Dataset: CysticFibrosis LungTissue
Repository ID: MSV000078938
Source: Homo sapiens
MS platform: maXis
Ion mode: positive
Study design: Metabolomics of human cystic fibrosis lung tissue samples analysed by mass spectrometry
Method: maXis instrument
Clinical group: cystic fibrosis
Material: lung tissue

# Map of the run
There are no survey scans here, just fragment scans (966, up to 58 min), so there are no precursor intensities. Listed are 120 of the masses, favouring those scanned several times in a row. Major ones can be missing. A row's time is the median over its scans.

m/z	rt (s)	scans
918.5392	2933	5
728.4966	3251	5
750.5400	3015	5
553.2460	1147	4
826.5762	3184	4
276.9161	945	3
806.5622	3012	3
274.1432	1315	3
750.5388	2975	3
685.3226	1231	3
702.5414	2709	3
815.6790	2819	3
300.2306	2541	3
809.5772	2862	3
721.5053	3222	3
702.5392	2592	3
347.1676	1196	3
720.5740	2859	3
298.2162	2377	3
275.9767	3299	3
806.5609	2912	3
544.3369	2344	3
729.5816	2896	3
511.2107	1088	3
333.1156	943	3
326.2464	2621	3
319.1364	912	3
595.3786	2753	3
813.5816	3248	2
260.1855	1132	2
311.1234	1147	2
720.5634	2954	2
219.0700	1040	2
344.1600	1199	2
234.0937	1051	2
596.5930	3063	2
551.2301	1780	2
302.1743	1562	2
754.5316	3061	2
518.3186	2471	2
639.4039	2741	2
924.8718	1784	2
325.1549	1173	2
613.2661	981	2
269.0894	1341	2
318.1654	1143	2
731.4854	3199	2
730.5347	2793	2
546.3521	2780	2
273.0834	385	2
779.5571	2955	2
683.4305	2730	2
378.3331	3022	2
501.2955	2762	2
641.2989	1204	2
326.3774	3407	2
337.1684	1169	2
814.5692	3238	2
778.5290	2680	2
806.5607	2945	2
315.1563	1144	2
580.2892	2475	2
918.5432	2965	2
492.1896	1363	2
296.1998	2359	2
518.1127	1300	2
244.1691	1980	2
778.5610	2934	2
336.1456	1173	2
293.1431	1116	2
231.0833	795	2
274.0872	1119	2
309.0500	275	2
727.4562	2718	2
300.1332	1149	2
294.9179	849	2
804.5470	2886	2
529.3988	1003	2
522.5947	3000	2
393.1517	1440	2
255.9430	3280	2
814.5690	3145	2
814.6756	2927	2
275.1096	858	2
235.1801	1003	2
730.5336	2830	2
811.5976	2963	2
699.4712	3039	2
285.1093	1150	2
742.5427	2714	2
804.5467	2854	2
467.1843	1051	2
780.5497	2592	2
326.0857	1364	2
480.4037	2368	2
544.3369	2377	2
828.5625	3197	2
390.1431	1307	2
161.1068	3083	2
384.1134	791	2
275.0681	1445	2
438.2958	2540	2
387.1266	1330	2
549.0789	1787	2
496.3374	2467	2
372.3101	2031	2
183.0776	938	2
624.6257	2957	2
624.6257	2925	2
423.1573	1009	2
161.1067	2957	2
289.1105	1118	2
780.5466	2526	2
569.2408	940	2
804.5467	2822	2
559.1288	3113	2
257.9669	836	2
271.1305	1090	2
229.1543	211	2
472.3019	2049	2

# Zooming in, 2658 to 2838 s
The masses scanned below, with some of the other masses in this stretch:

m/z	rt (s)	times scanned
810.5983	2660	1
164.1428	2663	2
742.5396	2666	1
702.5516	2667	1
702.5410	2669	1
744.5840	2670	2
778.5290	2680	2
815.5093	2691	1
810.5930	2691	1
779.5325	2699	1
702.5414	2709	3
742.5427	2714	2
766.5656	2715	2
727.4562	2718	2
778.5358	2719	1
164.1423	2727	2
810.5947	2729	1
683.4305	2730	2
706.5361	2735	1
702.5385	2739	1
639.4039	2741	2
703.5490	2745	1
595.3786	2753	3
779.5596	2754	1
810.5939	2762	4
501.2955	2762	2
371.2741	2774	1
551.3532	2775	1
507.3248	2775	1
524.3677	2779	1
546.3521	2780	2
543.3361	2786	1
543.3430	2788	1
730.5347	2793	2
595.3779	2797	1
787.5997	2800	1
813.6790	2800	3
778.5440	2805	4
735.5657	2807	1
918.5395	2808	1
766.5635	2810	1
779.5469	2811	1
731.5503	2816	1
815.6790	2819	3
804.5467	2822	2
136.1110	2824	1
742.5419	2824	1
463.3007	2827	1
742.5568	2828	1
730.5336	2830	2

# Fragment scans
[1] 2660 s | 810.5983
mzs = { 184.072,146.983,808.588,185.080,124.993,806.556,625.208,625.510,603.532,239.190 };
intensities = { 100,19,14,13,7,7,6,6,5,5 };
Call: Likely formula C46H84NO8P ([M+H]+, ion C46H85NO8P+). (p = 0.92). Likely class: Glycerophospholipids.
Peak formulas, by exact mass: m/z 185.080 C9H13O4+; m/z 146.983 C4H4O4P+

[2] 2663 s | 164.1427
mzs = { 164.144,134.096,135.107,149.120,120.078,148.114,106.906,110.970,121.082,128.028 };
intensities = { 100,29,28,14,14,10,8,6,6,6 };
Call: Ion formula C11H18N+; adduct and structure open. This scan alone may not settle the call.

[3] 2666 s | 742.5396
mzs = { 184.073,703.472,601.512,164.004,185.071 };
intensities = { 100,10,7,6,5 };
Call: Likely formula C41H76NO8P ([M+H]+, ion C41H77NO8P+). (p = 0.96)

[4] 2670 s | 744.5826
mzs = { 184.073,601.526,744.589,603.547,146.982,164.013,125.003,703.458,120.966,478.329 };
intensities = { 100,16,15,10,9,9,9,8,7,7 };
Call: Tentatively the lipid PC O-34:2 (C42H82NO7P, [M+H]+). (p = 0.51).
Peak formulas, by exact mass: m/z 744.589 C42H83NO7P+ (precursor); m/z 603.547 C36H76O4P+; m/z 478.329 C24H49NO6P+

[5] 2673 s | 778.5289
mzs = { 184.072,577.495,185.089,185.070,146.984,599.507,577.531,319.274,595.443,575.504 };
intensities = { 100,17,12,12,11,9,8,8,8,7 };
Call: Tentative composition C42H78NNaO8P+. Another ion of the same compound would help confirm this. (p = 0.58)

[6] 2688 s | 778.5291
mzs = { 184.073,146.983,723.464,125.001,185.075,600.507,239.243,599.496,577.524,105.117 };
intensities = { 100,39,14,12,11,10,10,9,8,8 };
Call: Tentatively the lipid PC 36:6 (C44H76NO8P, [M+H]+). (p = 0.51).
Peak formulas, by exact mass: m/z 600.507 C35H71NO4P+; m/z 577.524 C37H69O4+; m/z 146.983 C4H4O4P+; m/z 125.001 C2H6O4P+

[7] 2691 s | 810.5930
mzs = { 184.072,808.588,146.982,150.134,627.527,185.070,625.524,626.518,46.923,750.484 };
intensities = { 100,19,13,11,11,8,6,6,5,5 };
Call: Likely formula C46H84NO8P ([M+H]+, ion C46H85NO8P+). (p = 0.94).
Peak formulas, by exact mass: m/z 146.982 C4H4O4P+

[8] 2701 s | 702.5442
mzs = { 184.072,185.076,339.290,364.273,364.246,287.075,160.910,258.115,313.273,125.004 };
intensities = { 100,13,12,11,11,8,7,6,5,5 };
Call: Ion formula C39H77NO7P+; adduct and structure open. (p = 0.96).
Peak formulas, by exact mass: m/z 339.290 C21H39O3+; m/z 313.273 C19H37O3+; m/z 258.115 C15H16NO3+

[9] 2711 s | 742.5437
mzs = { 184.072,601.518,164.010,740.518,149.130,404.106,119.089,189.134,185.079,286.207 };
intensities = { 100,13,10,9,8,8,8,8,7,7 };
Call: Tentative composition C41H77NO8P+. This scan alone may not settle the call. (p = 0.63).
Peak formulas, by exact mass: m/z 601.518 C39H69O4+; m/z 185.079 C9H13O4+; m/z 164.010 C4H7NO4P+

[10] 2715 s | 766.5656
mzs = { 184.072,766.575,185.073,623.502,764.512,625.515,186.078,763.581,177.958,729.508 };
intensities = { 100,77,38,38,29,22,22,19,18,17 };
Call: Tentative composition C44H81NO7P+. This scan alone may not settle the call. (p = 0.84)

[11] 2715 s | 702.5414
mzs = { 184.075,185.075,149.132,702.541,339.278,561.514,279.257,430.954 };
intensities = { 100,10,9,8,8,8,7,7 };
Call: Likely formula C39H76NO7P ([M+H]+, ion C39H77NO7P+). (p = 0.74).
Peak formulas, by exact mass: m/z 702.541 C39H77NO7P+ (precursor); m/z 149.132 C11H17+

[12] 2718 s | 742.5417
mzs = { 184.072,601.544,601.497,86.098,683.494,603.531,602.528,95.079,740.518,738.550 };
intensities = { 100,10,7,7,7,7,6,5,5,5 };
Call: Likely formula C41H76NO8P ([M+H]+, ion C41H77NO8P+). (p = 0.80).
Peak formulas, by exact mass: m/z 683.494 C39H72O7P+ (loss of C2H5NO); m/z 602.528 C35H73NO4P+; m/z 86.098 C5H12N+

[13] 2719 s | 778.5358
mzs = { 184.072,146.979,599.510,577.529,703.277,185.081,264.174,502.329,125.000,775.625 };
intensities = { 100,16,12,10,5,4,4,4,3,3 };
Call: Ion formula C42H78NNaO8P+; adduct and structure open. Another ion of the same compound would help confirm this. (p = 0.94)

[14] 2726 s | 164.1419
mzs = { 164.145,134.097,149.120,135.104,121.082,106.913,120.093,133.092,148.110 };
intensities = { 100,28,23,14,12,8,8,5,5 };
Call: Likely formula C11H17N ([M+H]+, ion C11H18N+). (p = 0.87).
Peak formulas, by exact mass: m/z 164.145 C11H18N+ (precursor); m/z 148.110 C10H14N+ (loss of CH4); m/z 134.097 C9H12N+ (loss of C2H6)

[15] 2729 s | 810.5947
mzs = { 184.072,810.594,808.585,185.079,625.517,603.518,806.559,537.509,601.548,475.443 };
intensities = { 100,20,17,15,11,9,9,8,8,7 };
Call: Likely formula C46H84NO8P ([M+H]+, ion C46H85NO8P+). (p = 0.89). Likely class: Glycerophospholipids.
Peak formulas, by exact mass: m/z 810.594 C46H85NO8P+ (precursor); m/z 537.509 C38H65O+

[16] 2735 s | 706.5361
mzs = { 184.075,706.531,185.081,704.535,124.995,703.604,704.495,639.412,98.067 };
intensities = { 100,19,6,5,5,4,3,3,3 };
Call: Probably PC 30:0, C38H76NO8P, as [M+H]+. (p = 0.81)

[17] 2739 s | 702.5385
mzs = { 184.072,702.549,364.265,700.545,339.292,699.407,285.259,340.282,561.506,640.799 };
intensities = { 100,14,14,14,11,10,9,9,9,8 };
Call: Tentative composition C39H77NO7P+.
Peak formulas, by exact mass: m/z 340.282 C20H38NO3+; m/z 285.259 C21H33+

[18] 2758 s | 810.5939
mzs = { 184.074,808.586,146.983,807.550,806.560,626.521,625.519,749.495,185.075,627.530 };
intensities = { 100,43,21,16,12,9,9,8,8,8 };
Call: Likely formula C46H84NO8P ([M+H]+, ion C46H85NO8P+). (p = 0.90). Likely class: Glycerophospholipids.
Peak formulas, by exact mass: m/z 146.983 C4H4O4P+

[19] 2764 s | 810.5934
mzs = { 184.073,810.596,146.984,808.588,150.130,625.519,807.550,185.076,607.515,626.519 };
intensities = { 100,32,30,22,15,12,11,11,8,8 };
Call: Likely formula C46H84NO8P ([M+H]+, ion C46H85NO8P+). (p = 0.89).
Peak formulas, by exact mass: m/z 810.596 C46H85NO8P+ (precursor); m/z 150.130 C10H16N+; m/z 146.984 C4H4O4P+

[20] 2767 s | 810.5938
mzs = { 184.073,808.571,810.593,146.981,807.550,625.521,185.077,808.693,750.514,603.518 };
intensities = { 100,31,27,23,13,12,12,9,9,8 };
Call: Likely formula C46H84NO8P ([M+H]+, ion C46H85NO8P+). (p = 0.90)

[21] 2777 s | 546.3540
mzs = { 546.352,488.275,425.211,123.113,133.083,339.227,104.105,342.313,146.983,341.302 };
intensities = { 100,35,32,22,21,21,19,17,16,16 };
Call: Tentatively the lipid LPC 18:0 or its isomer PC O-18:0 (C26H54NO7P, [M+Na]+). (p = 0.56).
Peak formulas, by exact mass: m/z 546.352 C26H54NNaO7P+ (precursor); m/z 488.275 C22H44NNaO7P+ (loss of C4H10); m/z 341.302 C21H41O3+; m/z 339.227 C16H36O5P+

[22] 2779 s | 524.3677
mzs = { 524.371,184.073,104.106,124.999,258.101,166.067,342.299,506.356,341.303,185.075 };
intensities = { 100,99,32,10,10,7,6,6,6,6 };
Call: Elutes with scan 21, and the two masses fit one molecule, C26H54NO7P, as [M+Na]+ there and [M+H]+ here. So this ion is probably C26H55NO7P+.
Peak formulas, by exact mass: m/z 524.371 C26H55NO7P+ (precursor); m/z 506.356 C26H53NO6P+ (loss of H2O); m/z 342.299 C20H40NO3+; m/z 341.303 C21H41O3+; m/z 124.999 C2H6O4P+; m/z 104.106 C5H14NO+

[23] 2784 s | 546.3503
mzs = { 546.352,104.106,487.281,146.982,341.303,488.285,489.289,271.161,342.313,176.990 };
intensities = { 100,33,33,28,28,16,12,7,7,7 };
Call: Tentatively the lipid LPC 18:0 (C26H54NO7P, [M+Na]+). (p = 0.51).
Peak formulas, by exact mass: m/z 546.352 C26H54NNaO7P+ (precursor); m/z 487.281 C23H45NaO7P+ (loss of C3H9N); m/z 341.303 C21H41O3+; m/z 146.982 C2H5NaO4P+; m/z 104.106 C5H14NO+

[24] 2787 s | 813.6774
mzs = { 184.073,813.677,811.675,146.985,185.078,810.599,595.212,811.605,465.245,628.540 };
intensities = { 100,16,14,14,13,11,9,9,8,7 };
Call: Tentative composition C47H94N2O6P+. (p = 0.51).
Peak formulas, by exact mass: m/z 813.677 C47H94N2O6P+ (precursor); m/z 628.540 C37H75NO4P+; m/z 146.985 C4H4O4P+

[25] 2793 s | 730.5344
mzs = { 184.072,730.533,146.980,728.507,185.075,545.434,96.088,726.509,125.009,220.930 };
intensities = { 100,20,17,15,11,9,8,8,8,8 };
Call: Likely formula C40H76NO8P ([M+H]+, ion C40H77NO8P+). (p = 0.72).
Peak formulas, by exact mass: m/z 730.533 C40H77NO8P+ (precursor); m/z 545.434 C31H62O5P+

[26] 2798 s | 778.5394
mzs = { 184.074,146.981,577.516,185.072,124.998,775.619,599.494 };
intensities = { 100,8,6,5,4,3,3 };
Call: Likely formula C44H76NO8P ([M+H]+, ion C44H77NO8P+). (p = 0.82)

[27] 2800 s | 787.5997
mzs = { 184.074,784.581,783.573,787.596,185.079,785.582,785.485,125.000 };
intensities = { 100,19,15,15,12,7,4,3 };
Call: Tentative composition C44H85NO8P+. The selected precursor is its M+1 isotope peak. (p = 0.54)

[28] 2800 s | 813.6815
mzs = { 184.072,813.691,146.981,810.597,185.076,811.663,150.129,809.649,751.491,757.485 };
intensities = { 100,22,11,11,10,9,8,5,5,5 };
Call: Probably SM 42:2;O2, C47H93N2O6P, as [M+H]+. (p = 0.87).
Peak formulas, by exact mass: m/z 813.691 C47H94N2O6P+ (precursor); m/z 150.129 C10H16N+

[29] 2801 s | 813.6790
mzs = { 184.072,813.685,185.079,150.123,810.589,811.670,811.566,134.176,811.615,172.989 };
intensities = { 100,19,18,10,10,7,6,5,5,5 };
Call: Tentative composition C47H94N2O6P+. This scan alone may not settle the call. (p = 0.61)

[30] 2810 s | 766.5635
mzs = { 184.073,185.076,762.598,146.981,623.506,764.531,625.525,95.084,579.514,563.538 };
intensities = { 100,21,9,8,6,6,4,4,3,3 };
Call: Likely formula C40H80NO10P ([M+H]+, ion C40H81NO10P+). (p = 0.84) Likely class: Glycerophospholipids.

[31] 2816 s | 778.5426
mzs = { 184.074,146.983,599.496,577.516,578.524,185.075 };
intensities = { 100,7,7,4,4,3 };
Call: [M+H]+ of PC 36:6, C44H76NO8P. (p = 0.93).
Peak formulas, by exact mass: m/z 146.983 C4H4O4P+

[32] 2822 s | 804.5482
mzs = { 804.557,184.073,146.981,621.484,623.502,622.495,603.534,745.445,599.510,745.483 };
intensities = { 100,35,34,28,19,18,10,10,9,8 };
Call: Tentatively the lipid PC 38:7 (C46H78NO8P, [M+H]+). (p = 0.58).
Peak formulas, by exact mass: m/z 804.557 C46H79NO8P+ (precursor); m/z 745.483 C43H70O8P+ (loss of C3H9N); m/z 603.534 C39H71O4+

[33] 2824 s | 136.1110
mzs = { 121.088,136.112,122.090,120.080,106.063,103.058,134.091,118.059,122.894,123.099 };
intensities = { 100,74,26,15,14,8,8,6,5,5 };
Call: Tentative composition C9H14N+. This scan alone may not settle the call. (p = 0.64).
Peak formulas, by exact mass: m/z 136.112 C9H14N+ (precursor); m/z 120.080 C8H10N+ (loss of CH4); m/z 106.063 C7H8N+ (loss of C2H6)

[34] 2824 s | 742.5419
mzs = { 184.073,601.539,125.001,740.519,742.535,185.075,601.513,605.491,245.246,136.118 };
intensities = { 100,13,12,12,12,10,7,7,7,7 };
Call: Tentative composition C41H77NO8P+.
Peak formulas, by exact mass: m/z 742.535 C41H77NO8P+ (precursor); m/z 605.491 C34H70O6P+; m/z 245.246 C15H33O2+; m/z 125.001 C2H6O4P+

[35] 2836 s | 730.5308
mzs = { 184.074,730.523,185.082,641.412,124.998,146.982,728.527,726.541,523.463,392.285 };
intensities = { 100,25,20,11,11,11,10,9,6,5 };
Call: Probably PC 32:2, C40H76NO8P, as [M+H]+. (p = 0.81).
Peak formulas, by exact mass: m/z 185.082 C9H13O4+

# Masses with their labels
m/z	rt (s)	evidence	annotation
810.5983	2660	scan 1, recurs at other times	probably C46H84NO8P [M+H]+ (perhaps background, or a peak's tail)
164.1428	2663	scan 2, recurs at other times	probably C11H18N+ (perhaps background, or a peak's tail)
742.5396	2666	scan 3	probably C41H76NO8P [M+H]+
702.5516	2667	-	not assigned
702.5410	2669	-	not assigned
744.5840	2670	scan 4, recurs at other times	tentatively PC O-34:2, C42H82NO7P [M+H]+ (perhaps background, or a peak's tail)
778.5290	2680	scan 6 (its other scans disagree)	tentatively PC 36:6, C44H76NO8P [M+H]+
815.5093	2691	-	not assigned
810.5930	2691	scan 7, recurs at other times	probably C46H84NO8P [M+H]+ (perhaps background, or a peak's tail)
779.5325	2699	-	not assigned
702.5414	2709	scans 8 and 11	probably C39H76NO7P [M+H]+
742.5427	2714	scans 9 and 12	probably C41H76NO8P [M+H]+
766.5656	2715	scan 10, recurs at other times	tentatively C44H81NO7P+ (perhaps background, or a peak's tail)
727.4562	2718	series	probably a PEG-type polymer or detergent, one of a series with steps of C2H4O
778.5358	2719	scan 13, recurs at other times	probably C42H78NNaO8P+ (perhaps background, or a peak's tail)
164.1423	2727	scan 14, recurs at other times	probably C11H17N [M+H]+ (perhaps background, or a peak's tail)
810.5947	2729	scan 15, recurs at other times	probably C46H84NO8P [M+H]+ (perhaps background, or a peak's tail)
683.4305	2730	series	probably a PEG-type polymer or detergent, one of a series with steps of C2H4O
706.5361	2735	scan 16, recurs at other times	likely PC 30:0, C38H76NO8P [M+H]+ (perhaps background, or a peak's tail)
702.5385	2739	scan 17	tentatively C39H77NO7P+
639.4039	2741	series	probably a PEG-type polymer or detergent, one of a series with steps of C2H4O
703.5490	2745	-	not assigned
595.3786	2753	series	probably a PEG-type polymer or detergent, one of a series with steps of C2H4O
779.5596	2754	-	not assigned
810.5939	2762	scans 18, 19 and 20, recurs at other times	probably C46H84NO8P [M+H]+ (perhaps background, or a peak's tail)
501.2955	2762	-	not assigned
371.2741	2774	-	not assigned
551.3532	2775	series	probably a PEG-type polymer or detergent, one of a series with steps of C2H4O
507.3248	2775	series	probably a PEG-type polymer or detergent, one of a series with steps of C2H4O
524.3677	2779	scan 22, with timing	probably [M+H]+ of the molecule that gives 546.3521 (tentatively LPC 18:0 or its isomer PC O-18:0)
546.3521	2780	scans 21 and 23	tentatively LPC 18:0 or its isomer PC O-18:0, C26H54NO7P [M+Na]+
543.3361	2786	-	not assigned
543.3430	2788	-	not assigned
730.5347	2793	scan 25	probably C40H76NO8P [M+H]+
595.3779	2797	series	probably a PEG-type polymer or detergent, one of a series with steps of C2H4O
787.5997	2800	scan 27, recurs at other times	perhaps an isotope peak of C44H85NO8P+ (perhaps background, or a peak's tail)
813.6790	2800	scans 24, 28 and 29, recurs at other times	likely SM 42:2;O2, C47H93N2O6P [M+H]+ (perhaps background, or a peak's tail)
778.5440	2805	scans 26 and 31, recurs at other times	PC 36:6, C44H76NO8P [M+H]+ (perhaps background, or a peak's tail)
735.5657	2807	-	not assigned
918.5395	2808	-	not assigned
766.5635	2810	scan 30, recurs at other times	probably C40H80NO10P [M+H]+ (perhaps background, or a peak's tail)
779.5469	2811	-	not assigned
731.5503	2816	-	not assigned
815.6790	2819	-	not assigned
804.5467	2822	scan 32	tentatively PC 38:7, C46H78NO8P [M+H]+
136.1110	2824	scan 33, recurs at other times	tentatively C9H14N+ (perhaps background, or a peak's tail)
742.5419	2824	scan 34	tentatively C41H77NO8P+
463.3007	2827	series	probably a PEG-type polymer or detergent, one of a series with steps of C2H4O
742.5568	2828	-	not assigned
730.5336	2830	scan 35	likely PC 32:2, C40H76NO8P [M+H]+

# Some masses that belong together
- At 2780 s, 2 masses probably come from one molecule, tentatively LPC 18:0 or its isomer PC O-18:0 (C26H54NO7P): 546.3521 [M+Na]+ and 524.3677 [M+H]+.